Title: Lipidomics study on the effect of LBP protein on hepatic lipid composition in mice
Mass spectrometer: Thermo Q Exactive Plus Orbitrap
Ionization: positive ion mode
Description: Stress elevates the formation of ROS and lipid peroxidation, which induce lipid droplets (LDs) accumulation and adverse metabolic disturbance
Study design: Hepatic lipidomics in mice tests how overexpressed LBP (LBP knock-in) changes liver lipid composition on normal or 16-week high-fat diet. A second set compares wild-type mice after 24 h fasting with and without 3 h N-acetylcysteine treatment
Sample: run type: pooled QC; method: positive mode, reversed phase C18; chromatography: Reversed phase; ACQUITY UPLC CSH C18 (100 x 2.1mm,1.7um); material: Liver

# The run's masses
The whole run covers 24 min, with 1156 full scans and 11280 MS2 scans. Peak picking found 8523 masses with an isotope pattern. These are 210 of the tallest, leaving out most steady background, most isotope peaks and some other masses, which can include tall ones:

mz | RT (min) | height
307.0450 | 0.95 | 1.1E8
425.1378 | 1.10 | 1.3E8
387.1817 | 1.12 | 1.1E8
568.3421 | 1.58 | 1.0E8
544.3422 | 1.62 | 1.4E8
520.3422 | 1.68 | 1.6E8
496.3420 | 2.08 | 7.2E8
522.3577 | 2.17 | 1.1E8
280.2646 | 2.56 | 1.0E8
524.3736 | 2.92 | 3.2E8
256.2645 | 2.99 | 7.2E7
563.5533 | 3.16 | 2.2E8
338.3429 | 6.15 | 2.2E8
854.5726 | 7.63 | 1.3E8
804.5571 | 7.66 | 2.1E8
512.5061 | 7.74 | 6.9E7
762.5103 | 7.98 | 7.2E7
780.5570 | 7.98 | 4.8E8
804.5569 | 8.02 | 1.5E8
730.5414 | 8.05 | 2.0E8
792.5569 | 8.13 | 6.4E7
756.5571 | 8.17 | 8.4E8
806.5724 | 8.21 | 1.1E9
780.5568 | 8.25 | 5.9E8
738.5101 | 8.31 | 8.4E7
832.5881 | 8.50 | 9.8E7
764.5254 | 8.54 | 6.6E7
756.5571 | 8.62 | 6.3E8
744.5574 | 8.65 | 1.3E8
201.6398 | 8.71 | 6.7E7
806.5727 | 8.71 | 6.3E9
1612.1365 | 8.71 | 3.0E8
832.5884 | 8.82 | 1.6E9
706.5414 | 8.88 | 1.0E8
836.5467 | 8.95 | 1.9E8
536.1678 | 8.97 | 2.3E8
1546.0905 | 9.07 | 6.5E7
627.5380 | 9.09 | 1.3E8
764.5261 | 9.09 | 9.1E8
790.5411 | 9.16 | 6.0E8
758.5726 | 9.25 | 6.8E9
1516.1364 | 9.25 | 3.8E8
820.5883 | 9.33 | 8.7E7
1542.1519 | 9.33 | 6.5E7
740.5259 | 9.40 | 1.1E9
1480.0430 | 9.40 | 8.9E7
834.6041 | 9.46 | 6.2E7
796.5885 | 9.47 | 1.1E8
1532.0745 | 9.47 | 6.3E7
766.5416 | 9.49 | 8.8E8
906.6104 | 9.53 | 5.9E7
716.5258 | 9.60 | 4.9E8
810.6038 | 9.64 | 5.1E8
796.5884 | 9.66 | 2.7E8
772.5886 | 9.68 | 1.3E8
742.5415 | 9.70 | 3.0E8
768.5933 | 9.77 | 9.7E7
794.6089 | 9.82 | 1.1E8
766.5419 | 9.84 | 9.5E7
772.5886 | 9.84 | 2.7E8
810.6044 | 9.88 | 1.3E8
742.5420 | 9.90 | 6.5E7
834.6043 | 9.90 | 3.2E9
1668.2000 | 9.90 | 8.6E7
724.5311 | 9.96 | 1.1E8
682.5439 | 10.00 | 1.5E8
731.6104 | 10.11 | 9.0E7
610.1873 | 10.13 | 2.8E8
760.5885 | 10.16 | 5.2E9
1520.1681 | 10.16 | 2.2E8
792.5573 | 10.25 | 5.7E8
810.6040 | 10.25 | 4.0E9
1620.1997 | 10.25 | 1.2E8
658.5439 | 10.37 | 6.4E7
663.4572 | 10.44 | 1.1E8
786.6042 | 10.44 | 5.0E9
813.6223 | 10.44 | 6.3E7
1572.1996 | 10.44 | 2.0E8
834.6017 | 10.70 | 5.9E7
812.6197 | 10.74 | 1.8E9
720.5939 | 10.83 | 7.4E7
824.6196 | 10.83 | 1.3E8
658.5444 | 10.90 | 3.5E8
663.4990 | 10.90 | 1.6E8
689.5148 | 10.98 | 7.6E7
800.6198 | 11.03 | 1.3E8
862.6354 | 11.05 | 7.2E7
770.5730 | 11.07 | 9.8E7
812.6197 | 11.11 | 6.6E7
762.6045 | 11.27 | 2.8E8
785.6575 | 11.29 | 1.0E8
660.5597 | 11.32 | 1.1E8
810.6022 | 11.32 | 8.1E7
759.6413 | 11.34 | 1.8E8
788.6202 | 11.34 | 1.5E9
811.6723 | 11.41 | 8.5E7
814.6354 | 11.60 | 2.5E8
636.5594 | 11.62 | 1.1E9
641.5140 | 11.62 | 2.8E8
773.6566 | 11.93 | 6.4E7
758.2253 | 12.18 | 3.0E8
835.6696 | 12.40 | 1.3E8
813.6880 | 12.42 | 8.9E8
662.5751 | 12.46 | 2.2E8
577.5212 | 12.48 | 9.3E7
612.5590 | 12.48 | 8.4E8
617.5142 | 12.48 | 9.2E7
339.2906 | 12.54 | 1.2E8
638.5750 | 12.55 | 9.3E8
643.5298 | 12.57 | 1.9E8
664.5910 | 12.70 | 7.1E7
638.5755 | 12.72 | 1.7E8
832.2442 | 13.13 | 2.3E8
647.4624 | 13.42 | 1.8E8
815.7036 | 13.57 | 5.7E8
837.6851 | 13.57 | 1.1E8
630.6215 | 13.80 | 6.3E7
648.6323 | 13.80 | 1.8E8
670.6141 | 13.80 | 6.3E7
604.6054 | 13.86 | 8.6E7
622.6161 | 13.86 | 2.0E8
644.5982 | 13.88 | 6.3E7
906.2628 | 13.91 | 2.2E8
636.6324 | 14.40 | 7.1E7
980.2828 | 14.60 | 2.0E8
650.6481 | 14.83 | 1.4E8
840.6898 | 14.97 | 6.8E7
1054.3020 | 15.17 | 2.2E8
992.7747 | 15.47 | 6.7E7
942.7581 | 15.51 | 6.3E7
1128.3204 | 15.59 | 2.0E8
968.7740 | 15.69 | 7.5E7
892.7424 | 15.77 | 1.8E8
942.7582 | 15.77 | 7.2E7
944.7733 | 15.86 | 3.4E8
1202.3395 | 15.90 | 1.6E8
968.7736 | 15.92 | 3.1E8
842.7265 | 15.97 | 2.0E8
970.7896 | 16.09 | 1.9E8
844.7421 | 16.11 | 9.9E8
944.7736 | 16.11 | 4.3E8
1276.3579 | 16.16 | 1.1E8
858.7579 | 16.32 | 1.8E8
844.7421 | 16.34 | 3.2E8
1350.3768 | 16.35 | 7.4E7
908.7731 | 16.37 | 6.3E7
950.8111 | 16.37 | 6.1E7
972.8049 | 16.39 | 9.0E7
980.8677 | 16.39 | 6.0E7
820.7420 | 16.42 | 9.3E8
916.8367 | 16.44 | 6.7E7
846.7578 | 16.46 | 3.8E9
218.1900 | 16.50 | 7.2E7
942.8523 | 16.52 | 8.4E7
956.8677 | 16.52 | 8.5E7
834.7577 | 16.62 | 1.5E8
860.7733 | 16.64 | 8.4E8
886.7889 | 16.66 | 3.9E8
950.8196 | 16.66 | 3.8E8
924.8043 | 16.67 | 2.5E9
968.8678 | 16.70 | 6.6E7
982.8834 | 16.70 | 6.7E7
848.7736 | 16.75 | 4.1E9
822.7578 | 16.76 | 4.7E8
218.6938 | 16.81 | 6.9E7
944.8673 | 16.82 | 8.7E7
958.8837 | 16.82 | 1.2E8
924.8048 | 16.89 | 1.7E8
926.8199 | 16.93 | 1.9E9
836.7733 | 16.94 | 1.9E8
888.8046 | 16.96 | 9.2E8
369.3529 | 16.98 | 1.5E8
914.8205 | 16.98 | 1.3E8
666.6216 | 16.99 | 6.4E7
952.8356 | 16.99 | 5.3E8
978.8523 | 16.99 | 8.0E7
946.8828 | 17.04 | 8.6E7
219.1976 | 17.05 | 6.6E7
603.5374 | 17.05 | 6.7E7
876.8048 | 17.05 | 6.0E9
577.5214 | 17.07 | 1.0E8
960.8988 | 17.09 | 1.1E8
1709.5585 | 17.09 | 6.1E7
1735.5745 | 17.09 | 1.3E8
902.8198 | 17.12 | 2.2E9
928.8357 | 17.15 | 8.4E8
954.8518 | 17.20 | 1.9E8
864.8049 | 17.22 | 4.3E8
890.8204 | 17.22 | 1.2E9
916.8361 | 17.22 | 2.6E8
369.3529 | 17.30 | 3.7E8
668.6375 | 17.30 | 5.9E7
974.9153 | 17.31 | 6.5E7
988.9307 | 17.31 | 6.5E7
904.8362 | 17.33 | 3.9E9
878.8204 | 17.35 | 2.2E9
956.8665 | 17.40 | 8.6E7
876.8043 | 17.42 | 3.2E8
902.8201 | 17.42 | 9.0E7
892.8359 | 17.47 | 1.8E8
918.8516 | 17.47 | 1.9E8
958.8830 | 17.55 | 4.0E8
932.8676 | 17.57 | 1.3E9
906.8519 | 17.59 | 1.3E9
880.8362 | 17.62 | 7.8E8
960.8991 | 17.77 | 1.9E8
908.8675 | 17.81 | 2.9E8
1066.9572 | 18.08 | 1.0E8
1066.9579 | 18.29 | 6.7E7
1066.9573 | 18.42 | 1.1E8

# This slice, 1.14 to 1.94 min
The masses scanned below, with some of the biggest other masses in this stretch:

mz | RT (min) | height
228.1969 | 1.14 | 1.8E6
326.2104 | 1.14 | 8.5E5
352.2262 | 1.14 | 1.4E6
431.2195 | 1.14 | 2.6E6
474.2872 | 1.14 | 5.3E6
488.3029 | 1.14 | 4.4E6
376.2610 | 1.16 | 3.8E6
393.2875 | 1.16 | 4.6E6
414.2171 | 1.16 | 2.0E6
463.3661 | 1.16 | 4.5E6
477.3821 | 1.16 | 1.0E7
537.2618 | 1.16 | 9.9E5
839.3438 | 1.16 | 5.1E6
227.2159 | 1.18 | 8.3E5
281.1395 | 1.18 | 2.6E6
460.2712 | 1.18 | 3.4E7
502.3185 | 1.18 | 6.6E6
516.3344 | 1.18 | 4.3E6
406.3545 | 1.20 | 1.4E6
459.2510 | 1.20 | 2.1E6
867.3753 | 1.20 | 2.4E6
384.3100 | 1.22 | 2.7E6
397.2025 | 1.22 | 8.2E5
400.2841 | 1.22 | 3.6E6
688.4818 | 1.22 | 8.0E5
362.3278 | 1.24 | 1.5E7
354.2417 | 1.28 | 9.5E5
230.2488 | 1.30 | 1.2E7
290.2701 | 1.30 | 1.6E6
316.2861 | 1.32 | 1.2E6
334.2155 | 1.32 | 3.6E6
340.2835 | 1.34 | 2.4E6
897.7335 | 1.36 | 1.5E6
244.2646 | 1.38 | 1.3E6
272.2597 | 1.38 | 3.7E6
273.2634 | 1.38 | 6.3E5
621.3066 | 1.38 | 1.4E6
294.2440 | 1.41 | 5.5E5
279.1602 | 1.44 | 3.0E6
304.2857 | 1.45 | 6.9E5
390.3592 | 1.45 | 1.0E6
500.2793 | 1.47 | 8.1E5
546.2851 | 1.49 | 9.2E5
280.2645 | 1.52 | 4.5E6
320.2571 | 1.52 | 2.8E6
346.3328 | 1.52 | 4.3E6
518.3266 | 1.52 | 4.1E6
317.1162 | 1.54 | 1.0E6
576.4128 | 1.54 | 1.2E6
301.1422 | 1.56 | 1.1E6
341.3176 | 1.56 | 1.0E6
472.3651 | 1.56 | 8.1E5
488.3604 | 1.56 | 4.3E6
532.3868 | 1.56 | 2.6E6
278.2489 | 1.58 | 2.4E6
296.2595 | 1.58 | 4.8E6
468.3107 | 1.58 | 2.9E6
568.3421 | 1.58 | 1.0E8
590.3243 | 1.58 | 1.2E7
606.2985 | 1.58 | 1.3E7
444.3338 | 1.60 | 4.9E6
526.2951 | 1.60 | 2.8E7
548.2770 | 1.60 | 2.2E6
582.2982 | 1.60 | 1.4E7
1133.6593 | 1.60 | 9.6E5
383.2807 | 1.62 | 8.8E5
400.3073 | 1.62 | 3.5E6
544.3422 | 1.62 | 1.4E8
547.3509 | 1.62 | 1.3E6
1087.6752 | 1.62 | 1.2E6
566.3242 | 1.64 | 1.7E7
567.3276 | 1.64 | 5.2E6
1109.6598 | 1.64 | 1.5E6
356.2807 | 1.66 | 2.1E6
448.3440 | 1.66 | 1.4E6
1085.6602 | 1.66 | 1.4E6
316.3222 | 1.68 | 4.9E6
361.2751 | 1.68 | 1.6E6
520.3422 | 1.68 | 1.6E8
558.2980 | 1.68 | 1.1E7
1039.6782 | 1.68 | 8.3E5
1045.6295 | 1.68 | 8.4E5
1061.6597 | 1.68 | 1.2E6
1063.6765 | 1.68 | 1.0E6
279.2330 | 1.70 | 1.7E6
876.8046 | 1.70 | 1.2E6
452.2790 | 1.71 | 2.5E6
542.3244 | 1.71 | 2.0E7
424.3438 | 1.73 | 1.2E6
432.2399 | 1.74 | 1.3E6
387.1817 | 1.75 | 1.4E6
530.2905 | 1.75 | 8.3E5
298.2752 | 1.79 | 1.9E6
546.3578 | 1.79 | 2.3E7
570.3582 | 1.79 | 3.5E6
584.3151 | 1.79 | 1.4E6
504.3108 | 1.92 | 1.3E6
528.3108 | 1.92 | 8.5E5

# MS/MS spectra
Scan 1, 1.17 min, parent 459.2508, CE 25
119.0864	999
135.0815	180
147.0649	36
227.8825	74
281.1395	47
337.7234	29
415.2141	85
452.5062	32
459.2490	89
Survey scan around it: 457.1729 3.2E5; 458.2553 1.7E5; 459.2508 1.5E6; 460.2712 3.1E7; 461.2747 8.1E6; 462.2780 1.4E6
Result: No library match. Candidate ion formulas, none certain: C25H35N2O6+ 0.40. Fragments with one fitting formula: 135.0815 C9H11O+, 119.0864 C9H11+.

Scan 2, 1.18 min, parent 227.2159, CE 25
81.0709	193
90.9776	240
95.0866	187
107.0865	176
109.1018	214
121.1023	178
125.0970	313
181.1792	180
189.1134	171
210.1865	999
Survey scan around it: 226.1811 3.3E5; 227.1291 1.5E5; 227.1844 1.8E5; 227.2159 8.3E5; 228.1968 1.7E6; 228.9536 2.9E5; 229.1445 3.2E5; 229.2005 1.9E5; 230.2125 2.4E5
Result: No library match. No formula scored well.

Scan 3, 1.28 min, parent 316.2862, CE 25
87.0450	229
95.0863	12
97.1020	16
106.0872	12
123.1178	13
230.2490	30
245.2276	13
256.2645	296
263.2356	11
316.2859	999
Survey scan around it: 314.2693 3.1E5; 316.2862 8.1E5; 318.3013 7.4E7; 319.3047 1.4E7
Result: Composition C18H38NO3+; not identified further.

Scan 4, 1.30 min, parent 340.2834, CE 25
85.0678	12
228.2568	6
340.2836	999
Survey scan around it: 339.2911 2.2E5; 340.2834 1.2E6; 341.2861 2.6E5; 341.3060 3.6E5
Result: Composition C18H39NNaO3+; not identified further. Another ion of the same compound would help confirm this.

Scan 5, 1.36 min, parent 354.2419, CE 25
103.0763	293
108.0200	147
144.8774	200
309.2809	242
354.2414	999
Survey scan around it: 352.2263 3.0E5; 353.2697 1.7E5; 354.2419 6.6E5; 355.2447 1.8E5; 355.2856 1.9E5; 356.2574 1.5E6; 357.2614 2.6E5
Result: Composition C18H37KNO3+; not identified further. Another ion of the same compound would help confirm this.

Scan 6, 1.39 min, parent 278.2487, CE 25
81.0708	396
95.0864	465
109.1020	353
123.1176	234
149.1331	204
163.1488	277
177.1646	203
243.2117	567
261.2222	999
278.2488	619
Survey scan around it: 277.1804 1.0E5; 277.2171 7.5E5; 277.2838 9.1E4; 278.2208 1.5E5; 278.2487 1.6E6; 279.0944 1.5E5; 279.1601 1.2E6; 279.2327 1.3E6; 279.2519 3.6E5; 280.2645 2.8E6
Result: Composition C18H32NO+; not identified further.
Peaks: m/z 81.0708 C6H9+; m/z 95.0864 C7H11+; m/z 109.1020 C8H13+; m/z 123.1176 C9H15+; m/z 149.1331 C11H17+; m/z 163.1488 C12H19+; m/z 177.1646 C13H21+; m/z 278.2488 C18H32NO+ (precursor)

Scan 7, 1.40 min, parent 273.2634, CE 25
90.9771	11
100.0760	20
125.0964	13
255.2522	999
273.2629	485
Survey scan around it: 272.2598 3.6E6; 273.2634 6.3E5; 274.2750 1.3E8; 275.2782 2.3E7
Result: Composition C16H34NO2+; not identified further. What was isolated is the M+1 isotope of that ion.

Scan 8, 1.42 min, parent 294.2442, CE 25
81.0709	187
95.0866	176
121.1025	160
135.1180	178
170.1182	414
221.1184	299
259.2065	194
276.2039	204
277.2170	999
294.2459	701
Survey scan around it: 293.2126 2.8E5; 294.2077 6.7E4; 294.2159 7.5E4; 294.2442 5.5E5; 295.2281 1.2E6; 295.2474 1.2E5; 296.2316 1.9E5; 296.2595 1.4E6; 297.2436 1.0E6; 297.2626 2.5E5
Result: Composition C18H32NO2+; not identified further.
Peaks: m/z 81.0709 C6H9+; m/z 95.0866 C7H11+; m/z 135.1180 C10H15+; m/z 170.1182 C9H16NO2+; m/z 294.2459 C18H32NO2+ (precursor)

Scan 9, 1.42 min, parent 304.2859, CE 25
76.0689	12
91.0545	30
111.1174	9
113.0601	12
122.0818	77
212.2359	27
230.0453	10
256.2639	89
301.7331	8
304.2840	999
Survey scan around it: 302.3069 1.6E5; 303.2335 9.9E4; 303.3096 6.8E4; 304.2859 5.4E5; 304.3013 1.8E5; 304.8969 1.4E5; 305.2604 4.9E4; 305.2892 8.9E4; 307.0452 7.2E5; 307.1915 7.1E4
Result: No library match. No formula scored well. Fragments with one fitting formula: 122.0818 C4H12NO3+, 91.0545 C7H7+.

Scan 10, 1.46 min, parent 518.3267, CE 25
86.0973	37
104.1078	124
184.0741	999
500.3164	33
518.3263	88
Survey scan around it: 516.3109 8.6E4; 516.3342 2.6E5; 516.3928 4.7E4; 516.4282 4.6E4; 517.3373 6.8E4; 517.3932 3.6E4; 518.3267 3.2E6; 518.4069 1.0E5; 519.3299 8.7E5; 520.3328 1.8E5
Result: C26H49NO7P+; most likely C26H48NO7P as [M+H]+. No structure assigned. Class: Glycerophospholipids.
Peaks: m/z 104.1078 C5H14NO+; m/z 184.0741 C5H15NO4P+; m/z 518.3263 C26H49NO7P+ (precursor)

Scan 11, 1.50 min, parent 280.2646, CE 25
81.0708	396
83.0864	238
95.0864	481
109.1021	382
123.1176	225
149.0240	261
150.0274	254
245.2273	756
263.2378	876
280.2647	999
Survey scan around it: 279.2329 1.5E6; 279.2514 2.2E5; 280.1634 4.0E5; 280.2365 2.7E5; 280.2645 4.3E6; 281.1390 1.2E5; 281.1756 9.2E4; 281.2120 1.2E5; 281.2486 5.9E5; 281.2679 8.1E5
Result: Composition C18H34NO+; not identified further.
Peaks: m/z 81.0708 C6H9+; m/z 83.0864 C6H11+; m/z 95.0864 C7H11+; m/z 109.1021 C8H13+; m/z 123.1176 C9H15+; m/z 280.2647 C18H34NO+ (precursor)

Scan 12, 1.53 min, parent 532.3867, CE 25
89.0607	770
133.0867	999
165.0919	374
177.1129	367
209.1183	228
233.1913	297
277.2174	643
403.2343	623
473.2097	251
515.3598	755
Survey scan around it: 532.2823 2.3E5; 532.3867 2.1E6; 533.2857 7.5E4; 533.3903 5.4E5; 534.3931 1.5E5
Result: Likely CC(C)(C)CC(C)(C)c1ccc(OCCOCCOCCOCCOCCOCCOCCO)cc1 (C28H50O8, [M+NH4]+). Class: Benzene and substituted derivatives.
Ranked candidates for C28H50O8 [M+NH4]+: CC(C)(C)CC(C)(C)c1ccc(OCCOCCOCCOCCOCCOCCOCCO)cc1, p=0.77; none of these, p=0.23
Peaks: m/z 165.0919 C10H13O2+; m/z 209.1183 C12H17O3+; m/z 233.1913 C16H25O+ (piece *CCOc1ccc(C(C)(C)CC(C)(C)C)cc1); m/z 277.2174 C18H29O2+ (piece *CCOCCOc1ccc(C(C)(C)CC(C)(C)C)cc1); m/z 403.2343 C20H35O8+ (piece *c1ccc(OCCOCCOCCOCCOCCOCCOCCO)cc1)

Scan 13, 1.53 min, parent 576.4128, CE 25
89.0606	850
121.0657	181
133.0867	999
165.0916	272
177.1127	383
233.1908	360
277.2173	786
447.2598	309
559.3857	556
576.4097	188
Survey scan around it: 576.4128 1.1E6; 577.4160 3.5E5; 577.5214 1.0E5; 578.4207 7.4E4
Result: Tentatively Anapoe-X-114, CC(C)(C)CC(C)(C)c1ccc(OCCOCCOCCOCCOCCOCCOCCOCCO)cc1 (C30H54O9, [M+NH4]+).
Ranked candidates for C30H54O9 [M+NH4]+: Anapoe-X-114, CC(C)(C)CC(C)(C)c1ccc(OCCOCCOCCOCCOCCOCCOCCOCCO)cc1, p=0.52; CCCCCCCCc1ccc(OCCOCCOCCOCCOCCOCCOCCOCCO)cc1, p=0.11; none of these, p=0.37
Peaks: m/z 89.0606 C4H9O2+; m/z 121.0657 C8H9O+; m/z 133.0867 C6H13O3+; m/z 165.0916 C10H13O2+; m/z 177.1127 C8H17O4+; m/z 576.4097 C30H58NO9+ (precursor)

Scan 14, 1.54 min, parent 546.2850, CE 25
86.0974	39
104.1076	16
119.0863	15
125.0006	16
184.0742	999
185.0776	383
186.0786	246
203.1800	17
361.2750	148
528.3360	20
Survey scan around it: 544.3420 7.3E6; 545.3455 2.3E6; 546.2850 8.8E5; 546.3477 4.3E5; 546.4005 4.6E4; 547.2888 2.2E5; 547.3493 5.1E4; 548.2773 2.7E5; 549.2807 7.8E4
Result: Tentatively the lipid LPS 20:4 (C26H44NO9P, [M+H]+).
Peaks: m/z 184.0742 C5H15NO4P+

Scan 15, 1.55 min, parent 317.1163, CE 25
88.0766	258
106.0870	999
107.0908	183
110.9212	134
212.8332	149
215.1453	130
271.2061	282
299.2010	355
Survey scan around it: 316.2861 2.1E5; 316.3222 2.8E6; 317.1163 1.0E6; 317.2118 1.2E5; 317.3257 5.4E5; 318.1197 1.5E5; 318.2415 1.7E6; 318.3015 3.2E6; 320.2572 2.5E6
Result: Composition C16H22KO4+; not identified further. Another ion of the same compound would help confirm this.

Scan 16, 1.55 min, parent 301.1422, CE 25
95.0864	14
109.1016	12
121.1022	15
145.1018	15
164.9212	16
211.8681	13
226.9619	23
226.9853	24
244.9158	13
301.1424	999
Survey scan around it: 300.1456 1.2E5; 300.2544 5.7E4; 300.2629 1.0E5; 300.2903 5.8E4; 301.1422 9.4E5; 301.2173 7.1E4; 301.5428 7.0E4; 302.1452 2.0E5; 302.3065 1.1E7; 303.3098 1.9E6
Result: Composition C16H22NaO4+; not identified further. Another ion of the same compound would help confirm this.

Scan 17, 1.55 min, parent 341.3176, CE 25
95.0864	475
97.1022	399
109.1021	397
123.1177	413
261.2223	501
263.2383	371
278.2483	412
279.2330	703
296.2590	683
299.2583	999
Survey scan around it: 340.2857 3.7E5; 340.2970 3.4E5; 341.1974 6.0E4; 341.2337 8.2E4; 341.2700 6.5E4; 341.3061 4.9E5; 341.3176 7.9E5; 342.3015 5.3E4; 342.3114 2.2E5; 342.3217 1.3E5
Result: Best ion formula, uncertain: C20H41N2O2+. This spectrum alone may not be enough to confirm it.
Ranked candidates for C20H40N2O2 [M+H]+: CCCCCCCCCCCCCCCC(=O)NCCCC(N)=O (in silico), p=0.10; none of these, p=0.90
Peaks: m/z 95.0864 C7H11+; m/z 97.1022 C7H13+; m/z 109.1021 C8H13+; m/z 123.1177 C9H15+; m/z 263.2383 C18H31O+

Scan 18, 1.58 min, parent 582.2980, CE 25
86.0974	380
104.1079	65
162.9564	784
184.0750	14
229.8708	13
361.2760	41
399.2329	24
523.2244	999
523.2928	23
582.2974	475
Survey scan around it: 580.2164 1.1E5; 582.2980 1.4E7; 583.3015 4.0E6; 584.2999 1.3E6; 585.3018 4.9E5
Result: C28H50KNO7P+; most likely C28H50NO7P as [M+K]+. No structure assigned.
Peaks: m/z 86.0974 C5H12N+; m/z 104.1079 C5H14NO+; m/z 162.9564 C2H5KO4P+; m/z 361.2760 C23H37O3+; m/z 523.2244 C25H41KO7P+; m/z 582.2974 C28H50KNO7P+ (precursor)

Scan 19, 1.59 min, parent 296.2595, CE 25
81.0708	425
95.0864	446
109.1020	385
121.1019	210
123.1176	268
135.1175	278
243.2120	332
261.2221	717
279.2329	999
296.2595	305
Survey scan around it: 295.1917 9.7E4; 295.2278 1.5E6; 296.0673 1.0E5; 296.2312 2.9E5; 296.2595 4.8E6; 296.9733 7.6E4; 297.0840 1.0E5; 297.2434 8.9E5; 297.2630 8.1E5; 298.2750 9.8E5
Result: Composition C18H34NO2+; not identified further.
Peaks: m/z 81.0708 C6H9+; m/z 95.0864 C7H11+; m/z 109.1020 C8H13+; m/z 123.1176 C9H15+; m/z 135.1175 C10H15+; m/z 243.2120 C18H27+; m/z 296.2595 C18H34NO2+ (precursor)

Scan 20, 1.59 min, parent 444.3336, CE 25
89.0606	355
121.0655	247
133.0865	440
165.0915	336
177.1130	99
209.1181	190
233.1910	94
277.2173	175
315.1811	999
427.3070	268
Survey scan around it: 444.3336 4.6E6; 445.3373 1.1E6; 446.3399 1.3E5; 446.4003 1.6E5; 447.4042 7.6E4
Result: Composition C24H46NO6+; not identified further. Class: Benzene and substituted derivatives.
Peaks: m/z 121.0655 C8H9O+; m/z 165.0915 C10H13O2+; m/z 209.1181 C12H17O3+; m/z 233.1910 C16H25O+

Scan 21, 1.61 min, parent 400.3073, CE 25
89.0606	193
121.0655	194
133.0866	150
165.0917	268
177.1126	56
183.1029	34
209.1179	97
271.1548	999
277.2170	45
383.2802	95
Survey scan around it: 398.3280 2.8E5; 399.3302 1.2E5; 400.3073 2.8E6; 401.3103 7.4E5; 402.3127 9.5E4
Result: Composition C22H42NO5+; not identified further.

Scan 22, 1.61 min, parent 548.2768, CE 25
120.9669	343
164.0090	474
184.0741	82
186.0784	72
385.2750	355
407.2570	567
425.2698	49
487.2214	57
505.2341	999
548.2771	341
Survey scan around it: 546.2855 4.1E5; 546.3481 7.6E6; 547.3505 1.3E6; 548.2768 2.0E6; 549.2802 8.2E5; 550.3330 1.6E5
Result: Composition C27H44NNaO7P+; not identified further.

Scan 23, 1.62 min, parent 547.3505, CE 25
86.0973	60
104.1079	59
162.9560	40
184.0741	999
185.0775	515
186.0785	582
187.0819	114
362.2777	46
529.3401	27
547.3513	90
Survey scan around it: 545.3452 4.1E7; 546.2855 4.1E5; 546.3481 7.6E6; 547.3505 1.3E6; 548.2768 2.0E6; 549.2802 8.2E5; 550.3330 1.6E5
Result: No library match. No formula scored well. Fragments with one fitting formula: 104.1079 C5H14NO+, 86.0973 C5H12N+.

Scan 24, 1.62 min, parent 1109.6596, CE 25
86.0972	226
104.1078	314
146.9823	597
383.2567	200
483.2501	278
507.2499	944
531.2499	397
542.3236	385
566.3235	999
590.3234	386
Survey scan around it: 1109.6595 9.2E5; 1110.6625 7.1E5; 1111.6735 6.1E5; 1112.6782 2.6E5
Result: Elutes with scan 18, and the two masses fit one molecule, C28H50NO7P, as [M+K]+ there and [2M+Na]+ here. That would make the ion C56H100N2NaO14P2+.
Peaks: m/z 86.0972 C5H12N+; m/z 104.1078 C5H14NO+; m/z 146.9823 C2H5NaO4P+; m/z 383.2567 C20H35N2O5+

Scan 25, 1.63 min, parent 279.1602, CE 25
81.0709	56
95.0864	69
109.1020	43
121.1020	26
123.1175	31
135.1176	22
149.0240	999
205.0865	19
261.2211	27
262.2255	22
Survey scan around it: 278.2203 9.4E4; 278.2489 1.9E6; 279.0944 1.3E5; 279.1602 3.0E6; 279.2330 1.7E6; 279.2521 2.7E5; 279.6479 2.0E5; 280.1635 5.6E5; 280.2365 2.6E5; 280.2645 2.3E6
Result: C16H23O4+; most likely C16H22O4 as [M+H]+. No structure assigned. Class: Benzene and substituted derivatives.
Peaks: m/z 81.0709 C6H9+; m/z 95.0864 C7H11+; m/z 109.1020 C8H13+; m/z 149.0240 C8H5O3+

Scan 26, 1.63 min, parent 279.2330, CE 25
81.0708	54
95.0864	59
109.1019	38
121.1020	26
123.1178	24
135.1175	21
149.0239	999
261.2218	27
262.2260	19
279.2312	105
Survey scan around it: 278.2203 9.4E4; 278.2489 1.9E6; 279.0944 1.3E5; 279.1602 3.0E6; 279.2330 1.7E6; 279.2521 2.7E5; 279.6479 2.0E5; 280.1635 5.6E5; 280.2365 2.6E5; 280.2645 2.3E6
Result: Composition C18H31O2+; not identified further. Some main peaks are unassigned, so the spectrum may be mixed. The spectrum may be mixed.

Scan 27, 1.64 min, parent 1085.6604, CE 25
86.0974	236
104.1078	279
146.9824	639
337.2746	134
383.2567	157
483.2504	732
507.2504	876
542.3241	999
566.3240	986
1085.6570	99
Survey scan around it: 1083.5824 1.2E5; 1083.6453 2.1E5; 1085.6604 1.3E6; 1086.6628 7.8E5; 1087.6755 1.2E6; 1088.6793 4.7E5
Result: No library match. No formula scored well. Fragments with one fitting formula: 104.1078 C5H14NO+, 86.0974 C5H12N+.

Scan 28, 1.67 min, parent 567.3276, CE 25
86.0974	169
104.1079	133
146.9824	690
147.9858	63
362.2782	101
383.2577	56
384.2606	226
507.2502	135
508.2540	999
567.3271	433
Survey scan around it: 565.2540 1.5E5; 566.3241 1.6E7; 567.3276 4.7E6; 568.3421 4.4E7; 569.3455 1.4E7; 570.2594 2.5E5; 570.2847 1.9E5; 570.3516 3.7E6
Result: Composition C28H50NNaO7P+; not identified further. What was isolated is the M+1 isotope of that ion.

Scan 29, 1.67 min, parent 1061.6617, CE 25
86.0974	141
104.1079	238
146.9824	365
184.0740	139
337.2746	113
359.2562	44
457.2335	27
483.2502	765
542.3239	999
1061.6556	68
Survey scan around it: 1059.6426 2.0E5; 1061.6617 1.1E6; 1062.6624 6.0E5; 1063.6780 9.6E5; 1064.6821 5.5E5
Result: Best ion formula, uncertain: C52H100N2NaO14P2+.
Peaks: m/z 86.0974 C5H12N+; m/z 104.1079 C5H14NO+; m/z 146.9824 C2H5NaO4P+; m/z 337.2746 C19H38NaO3+; m/z 359.2562 C18H35N2O5+; m/z 1061.6556 C52H100N2NaO14P2+ (precursor)

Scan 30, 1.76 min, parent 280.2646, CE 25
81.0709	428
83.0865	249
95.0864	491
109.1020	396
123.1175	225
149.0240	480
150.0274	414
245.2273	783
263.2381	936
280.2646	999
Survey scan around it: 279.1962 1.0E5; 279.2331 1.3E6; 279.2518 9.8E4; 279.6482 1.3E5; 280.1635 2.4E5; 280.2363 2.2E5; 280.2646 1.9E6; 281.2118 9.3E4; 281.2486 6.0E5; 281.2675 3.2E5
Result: Composition C18H34NO+; not identified further.
Peaks: m/z 81.0709 C6H9+; m/z 83.0865 C6H11+; m/z 95.0864 C7H11+; m/z 109.1020 C8H13+; m/z 123.1175 C9H15+; m/z 263.2381 C18H31O+; m/z 280.2646 C18H34NO+ (precursor)

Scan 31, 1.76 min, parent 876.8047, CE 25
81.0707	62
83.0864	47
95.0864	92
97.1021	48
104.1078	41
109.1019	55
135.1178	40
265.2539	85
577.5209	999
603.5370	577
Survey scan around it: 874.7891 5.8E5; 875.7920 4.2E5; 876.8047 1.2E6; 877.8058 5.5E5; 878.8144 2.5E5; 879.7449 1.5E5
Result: [M+NH4]+ of TG 52:2, C55H102O6 (rule-based lipid annotation).
Peaks: m/z 81.0707 C6H9+; m/z 83.0864 C6H11+; m/z 95.0864 C7H11+; m/z 97.1021 C7H13+; m/z 109.1019 C8H13+; m/z 135.1178 C10H15+; m/z 265.2539 C18H33O+

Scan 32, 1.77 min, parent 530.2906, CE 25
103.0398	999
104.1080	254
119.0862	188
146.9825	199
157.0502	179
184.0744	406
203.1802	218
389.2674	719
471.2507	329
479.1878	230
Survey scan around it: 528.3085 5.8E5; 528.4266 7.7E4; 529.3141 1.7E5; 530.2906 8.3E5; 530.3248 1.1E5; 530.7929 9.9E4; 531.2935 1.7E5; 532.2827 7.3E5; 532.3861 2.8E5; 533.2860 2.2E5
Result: Best ion formula, uncertain: C26H45NO8P+.
Peaks: m/z 103.0398 C4H7O3+; m/z 104.1080 C5H14NO+; m/z 119.0862 C9H11+; m/z 157.0502 C7H9O4+; m/z 184.0744 C5H15NO4P+; m/z 203.1802 C15H23+

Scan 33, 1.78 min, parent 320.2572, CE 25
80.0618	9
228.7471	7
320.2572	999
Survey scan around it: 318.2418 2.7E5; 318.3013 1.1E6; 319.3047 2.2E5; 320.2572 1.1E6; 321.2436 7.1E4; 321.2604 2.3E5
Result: Composition C18H35NNaO2+; not identified further. Class: Fatty Acyls. Another ion of the same compound would help confirm this.

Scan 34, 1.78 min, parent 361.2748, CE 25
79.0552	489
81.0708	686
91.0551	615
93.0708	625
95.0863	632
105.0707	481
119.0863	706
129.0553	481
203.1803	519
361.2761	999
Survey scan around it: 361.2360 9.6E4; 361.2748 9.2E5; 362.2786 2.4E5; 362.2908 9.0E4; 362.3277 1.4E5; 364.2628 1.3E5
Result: Composition C23H37O3+; not identified further.
Peaks: m/z 79.0552 C6H7+; m/z 81.0708 C6H9+; m/z 91.0551 C7H7+; m/z 93.0708 C7H9+; m/z 95.0863 C7H11+; m/z 105.0707 C8H9+; m/z 119.0863 C9H11+; m/z 129.0553 C6H9O3+; m/z 203.1803 C15H23+; m/z 361.2761 C23H37O3+ (precursor)

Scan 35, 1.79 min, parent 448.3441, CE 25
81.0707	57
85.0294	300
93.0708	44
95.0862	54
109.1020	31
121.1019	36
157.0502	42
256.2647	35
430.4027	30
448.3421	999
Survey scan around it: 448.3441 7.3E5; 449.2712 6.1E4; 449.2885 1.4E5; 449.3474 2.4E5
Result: Tentative: CAR 20:4 (C27H45NO4, [M+H]+). Class: acylcarnitine.
Peaks: m/z 81.0707 C6H9+; m/z 85.0294 C4H5O2+; m/z 93.0708 C7H9+; m/z 95.0862 C7H11+; m/z 109.1020 C8H13+; m/z 157.0502 C7H9O4+; m/z 448.3421 C27H46NO4+ (precursor)

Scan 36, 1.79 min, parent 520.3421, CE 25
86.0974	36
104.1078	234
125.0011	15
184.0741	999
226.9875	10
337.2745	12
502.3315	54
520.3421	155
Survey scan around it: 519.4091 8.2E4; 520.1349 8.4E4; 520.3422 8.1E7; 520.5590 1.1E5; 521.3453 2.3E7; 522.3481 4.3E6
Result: Fragments are those of a lysophosphatidylcholine. Mass fits LPC 18:2, C26H50NO7P, as [M+H]+. The chain is known only by its carbons and double bonds.
Peaks: m/z 104.1078 C5H14NO+; m/z 184.0741 C5H15NO4P+; m/z 502.3315 C26H49NO6P+; m/z 520.3421 C26H51NO7P+ (precursor)

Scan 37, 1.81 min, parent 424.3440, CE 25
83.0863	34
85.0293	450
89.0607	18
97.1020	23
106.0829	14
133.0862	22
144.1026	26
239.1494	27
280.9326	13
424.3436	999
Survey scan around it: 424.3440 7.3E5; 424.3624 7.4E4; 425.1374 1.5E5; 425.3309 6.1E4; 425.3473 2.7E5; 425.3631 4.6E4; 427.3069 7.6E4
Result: Composition C25H46NO4+; not identified further. Class: Fatty Acyls.
Peaks: m/z 83.0863 C6H11+; m/z 85.0293 C4H5O2+; m/z 97.1020 C7H13+; m/z 144.1026 C7H14NO2+; m/z 424.3436 C25H46NO4+ (precursor)

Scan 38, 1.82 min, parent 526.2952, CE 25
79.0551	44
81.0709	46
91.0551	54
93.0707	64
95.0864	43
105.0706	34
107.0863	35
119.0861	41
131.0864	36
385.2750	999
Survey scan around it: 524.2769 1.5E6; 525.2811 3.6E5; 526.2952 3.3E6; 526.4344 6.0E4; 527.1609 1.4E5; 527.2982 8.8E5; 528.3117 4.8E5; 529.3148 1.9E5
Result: Fragments are those of a lysophosphatidylethanolamine. Mass fits LPE 22:6, C27H44NO7P, as [M+H]+.
Peaks: m/z 79.0551 C6H7+; m/z 81.0709 C6H9+; m/z 91.0551 C7H7+; m/z 93.0707 C7H9+; m/z 95.0864 C7H11+; m/z 119.0861 C9H11+

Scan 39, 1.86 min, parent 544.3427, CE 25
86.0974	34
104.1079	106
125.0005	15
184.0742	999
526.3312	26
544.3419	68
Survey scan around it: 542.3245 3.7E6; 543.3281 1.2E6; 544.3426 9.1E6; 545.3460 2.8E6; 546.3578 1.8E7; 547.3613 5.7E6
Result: This mass peaks at the same time as that of scan 18, and the two masses fit one molecule, C28H50NO7P, as [M+K]+ there and [M+H]+ here. Level 3: LPC 20:4 | C28H50NO7P | [M+H]+.
Peaks: m/z 104.1079 C5H14NO+; m/z 184.0742 C5H15NO4P+; m/z 544.3419 C28H51NO7P+ (precursor)

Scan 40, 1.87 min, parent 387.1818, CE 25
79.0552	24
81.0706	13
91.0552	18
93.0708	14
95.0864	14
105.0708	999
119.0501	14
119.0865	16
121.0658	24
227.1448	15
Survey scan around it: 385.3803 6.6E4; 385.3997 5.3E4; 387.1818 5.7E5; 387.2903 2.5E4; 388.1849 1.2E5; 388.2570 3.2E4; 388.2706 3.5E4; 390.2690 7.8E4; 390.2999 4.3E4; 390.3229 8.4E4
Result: Composition C22H27O6+; not identified further.
Peaks: m/z 105.0708 C8H9+

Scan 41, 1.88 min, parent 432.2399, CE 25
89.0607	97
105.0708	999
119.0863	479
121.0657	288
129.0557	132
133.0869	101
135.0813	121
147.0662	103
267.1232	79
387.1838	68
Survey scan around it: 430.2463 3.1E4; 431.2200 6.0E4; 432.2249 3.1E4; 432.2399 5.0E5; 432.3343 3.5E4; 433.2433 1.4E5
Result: Composition C24H34NO6+; not identified further.
Peaks: m/z 105.0708 C8H9+; m/z 119.0863 C9H11+; m/z 121.0657 C8H9O+; m/z 129.0557 C6H9O3+; m/z 135.0813 C9H11O+; m/z 147.0662 C6H11O4+; m/z 387.1838 C22H27O6+

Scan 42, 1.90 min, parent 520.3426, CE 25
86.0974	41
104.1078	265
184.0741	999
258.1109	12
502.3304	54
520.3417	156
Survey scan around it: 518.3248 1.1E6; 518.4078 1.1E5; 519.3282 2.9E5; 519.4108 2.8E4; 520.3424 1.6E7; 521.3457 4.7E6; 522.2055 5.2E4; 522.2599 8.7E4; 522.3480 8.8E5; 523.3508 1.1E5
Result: lysophosphatidylcholine; LPC 18:2; C26H50NO7P; [M+H]+.
Peaks: m/z 86.0974 C5H12N+; m/z 104.1078 C5H14NO+; m/z 184.0741 C5H15NO4P+; m/z 520.3417 C26H51NO7P+ (precursor)

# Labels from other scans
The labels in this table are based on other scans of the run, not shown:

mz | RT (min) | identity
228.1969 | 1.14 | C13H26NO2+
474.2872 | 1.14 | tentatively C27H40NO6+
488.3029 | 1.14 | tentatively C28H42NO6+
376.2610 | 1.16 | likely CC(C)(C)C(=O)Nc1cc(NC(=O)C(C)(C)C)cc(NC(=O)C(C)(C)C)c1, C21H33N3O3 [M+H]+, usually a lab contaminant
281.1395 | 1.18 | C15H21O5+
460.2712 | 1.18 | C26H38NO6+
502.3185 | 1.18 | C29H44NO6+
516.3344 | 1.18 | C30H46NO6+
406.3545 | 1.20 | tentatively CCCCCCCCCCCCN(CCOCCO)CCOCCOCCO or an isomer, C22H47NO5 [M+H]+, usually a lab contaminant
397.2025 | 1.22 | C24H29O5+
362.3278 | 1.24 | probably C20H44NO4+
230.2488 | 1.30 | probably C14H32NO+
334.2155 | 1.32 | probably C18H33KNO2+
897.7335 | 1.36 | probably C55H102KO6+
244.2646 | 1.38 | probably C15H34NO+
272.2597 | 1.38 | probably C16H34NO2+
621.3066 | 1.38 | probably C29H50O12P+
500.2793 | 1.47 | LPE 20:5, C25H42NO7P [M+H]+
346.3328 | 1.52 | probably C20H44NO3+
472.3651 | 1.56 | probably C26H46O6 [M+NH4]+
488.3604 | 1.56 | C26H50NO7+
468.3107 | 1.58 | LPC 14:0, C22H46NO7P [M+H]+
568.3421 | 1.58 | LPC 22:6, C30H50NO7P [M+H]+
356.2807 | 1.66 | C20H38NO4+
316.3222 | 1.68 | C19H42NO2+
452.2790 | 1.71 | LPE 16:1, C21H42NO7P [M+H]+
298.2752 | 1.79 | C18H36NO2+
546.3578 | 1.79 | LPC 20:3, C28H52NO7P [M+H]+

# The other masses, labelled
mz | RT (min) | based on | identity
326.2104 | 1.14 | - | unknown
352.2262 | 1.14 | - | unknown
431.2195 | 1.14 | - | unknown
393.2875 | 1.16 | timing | probably [M+NH4]+ of the molecule that gives 376.2610 (C21H33N3O3), usually a lab contaminant
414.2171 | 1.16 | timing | probably [M+K]+ of the molecule that gives 376.2610 (C21H33N3O3), usually a lab contaminant
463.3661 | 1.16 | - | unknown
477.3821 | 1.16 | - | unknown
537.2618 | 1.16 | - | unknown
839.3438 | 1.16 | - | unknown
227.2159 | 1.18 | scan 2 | unknown
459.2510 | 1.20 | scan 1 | unknown
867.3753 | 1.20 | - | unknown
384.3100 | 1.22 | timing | probably [M+Na]+ of the molecule that gives 362.3278 (C20H43NO4)
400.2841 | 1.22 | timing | probably [M+K]+ of the molecule that gives 362.3278 (C20H43NO4)
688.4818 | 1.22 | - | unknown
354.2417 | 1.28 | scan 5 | probably C18H37KNO3+
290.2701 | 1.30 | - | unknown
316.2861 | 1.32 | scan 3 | probably C18H38NO3+
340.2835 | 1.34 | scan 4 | probably C18H39NNaO3+
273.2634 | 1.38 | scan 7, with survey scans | probably an isotope peak of 272.2597
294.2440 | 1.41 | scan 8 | C18H32NO2+
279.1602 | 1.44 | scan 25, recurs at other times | probably C16H22O4 [M+H]+ (perhaps background, or a peak's tail)
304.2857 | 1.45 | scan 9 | unknown
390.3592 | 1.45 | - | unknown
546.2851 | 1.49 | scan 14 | tentatively LPS 20:4, C26H44NO9P [M+H]+
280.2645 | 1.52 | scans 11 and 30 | C18H34NO+
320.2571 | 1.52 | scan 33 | probably C18H35NNaO2+
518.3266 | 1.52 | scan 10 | probably C26H48NO7P [M+H]+
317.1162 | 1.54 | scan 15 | probably C16H22KO4+
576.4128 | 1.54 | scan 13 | tentatively Anapoe-X-114, C30H54O9 [M+NH4]+, usually a lab contaminant
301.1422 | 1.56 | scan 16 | probably C16H22NaO4+
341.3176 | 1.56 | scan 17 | tentatively C20H41N2O2+
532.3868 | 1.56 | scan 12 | likely CC(C)(C)CC(C)(C)c1ccc(OCCOCCOCCOCCOCCOCCOCCO)cc1, C28H50O8 [M+NH4]+, usually a lab contaminant
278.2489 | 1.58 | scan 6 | C18H32NO+
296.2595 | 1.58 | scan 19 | C18H34NO2+
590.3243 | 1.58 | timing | probably [M+Na]+ of the molecule that gives 568.3421 (LPC 22:6)
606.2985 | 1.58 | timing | probably [M+K]+ of the molecule that gives 568.3421 (LPC 22:6)
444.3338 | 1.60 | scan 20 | C24H46NO6+
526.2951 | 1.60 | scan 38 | LPE 22:6, C27H44NO7P [M+H]+
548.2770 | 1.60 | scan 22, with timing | probably [M+Na]+ of the molecule that gives 526.2951 (LPE 22:6)
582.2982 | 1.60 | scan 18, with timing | probably [M+K]+ of the molecule that gives 544.3422 (LPC 20:4)
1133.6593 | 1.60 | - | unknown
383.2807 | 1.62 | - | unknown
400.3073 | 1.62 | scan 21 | probably C22H42NO5+
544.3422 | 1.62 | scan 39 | LPC 20:4, C28H50NO7P [M+H]+
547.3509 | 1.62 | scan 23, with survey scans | probably an isotope peak of 544.3422
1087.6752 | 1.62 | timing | probably [2M+H]+ of the molecule that gives 544.3422 (LPC 20:4)
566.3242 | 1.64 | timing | probably [M+Na]+ of the molecule that gives 544.3422 (LPC 20:4)
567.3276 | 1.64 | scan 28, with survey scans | probably an isotope peak of 566.3242
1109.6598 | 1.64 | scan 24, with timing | probably [2M+Na]+ of the molecule that gives 544.3422 (LPC 20:4)
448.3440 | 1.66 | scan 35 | tentatively CAR 20:4 or an isomer, C27H45NO4 [M+H]+
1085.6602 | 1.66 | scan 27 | unknown
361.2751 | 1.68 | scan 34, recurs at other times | C23H37O3+ (perhaps background, or a peak's tail)
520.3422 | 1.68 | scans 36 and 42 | LPC 18:2, C26H50NO7P [M+H]+
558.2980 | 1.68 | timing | probably [M+K]+ of the molecule that gives 520.3422 (LPC 18:2)
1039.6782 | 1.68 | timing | probably [2M+H]+ of the molecule that gives 520.3422 (LPC 18:2)
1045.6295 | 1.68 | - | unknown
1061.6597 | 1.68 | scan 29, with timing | probably [2M+Na]+ of the molecule that gives 520.3422 (LPC 18:2)
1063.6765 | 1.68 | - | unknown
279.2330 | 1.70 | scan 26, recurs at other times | probably C18H31O2+ (the spectrum may be mixed) (perhaps background, or a peak's tail)
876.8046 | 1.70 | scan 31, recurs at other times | TG 52:2, C55H102O6 [M+NH4]+ (perhaps background, or a peak's tail)
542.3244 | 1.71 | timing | probably [M+Na]+ of the molecule that gives 520.3422 (LPC 18:2)
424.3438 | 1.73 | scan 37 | C25H46NO4+
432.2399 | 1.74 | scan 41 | C24H34NO6+
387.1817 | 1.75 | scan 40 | C22H27O6+
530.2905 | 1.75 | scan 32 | tentatively C26H45NO8P+
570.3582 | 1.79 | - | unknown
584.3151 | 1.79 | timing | probably [M+K]+ of the molecule that gives 546.3578 (LPC 20:3)
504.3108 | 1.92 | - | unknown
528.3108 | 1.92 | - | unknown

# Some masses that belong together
- At 1.16 min, 3 masses probably come from one molecule, likely CC(C)(C)C(=O)Nc1cc(NC(=O)C(C)(C)C)cc(NC(=O)C(C)(C)C)c1 (C21H33N3O3), usually a lab contaminant: 376.2610 [M+H]+, 393.2875 [M+NH4]+ and 414.2171 [M+K]+.
- At 1.24 min, 3 masses probably come from one molecule, C20H43NO4: 362.3278 [M+H]+, 384.3100 [M+Na]+ and 400.2841 [M+K]+.
- At 1.58 min, 3 masses probably come from one molecule, LPC 22:6 (C30H50NO7P): 568.3421 [M+H]+, 590.3243 [M+Na]+ and 606.2985 [M+K]+.
- At 1.60 min, 2 masses probably come from one molecule, LPE 22:6 (C27H44NO7P): 526.2951 [M+H]+ and 548.2770 [M+Na]+.
- At 1.62 min, 5 masses probably come from one molecule, LPC 20:4 (C28H50NO7P): 544.3422 [M+H]+, 566.3242 [M+Na]+, 582.2982 [M+K]+, 1087.6752 [2M+H]+ and 1109.6598 [2M+Na]+.
- At 1.68 min, 5 masses probably come from one molecule, LPC 18:2 (C26H50NO7P): 520.3422 [M+H]+, 542.3244 [M+Na]+, 558.2980 [M+K]+, 1039.6782 [2M+H]+ and 1061.6597 [2M+Na]+.
- At 1.79 min, 2 masses probably come from one molecule, LPC 20:3 (C28H52NO7P): 546.3578 [M+H]+ and 584.3151 [M+K]+.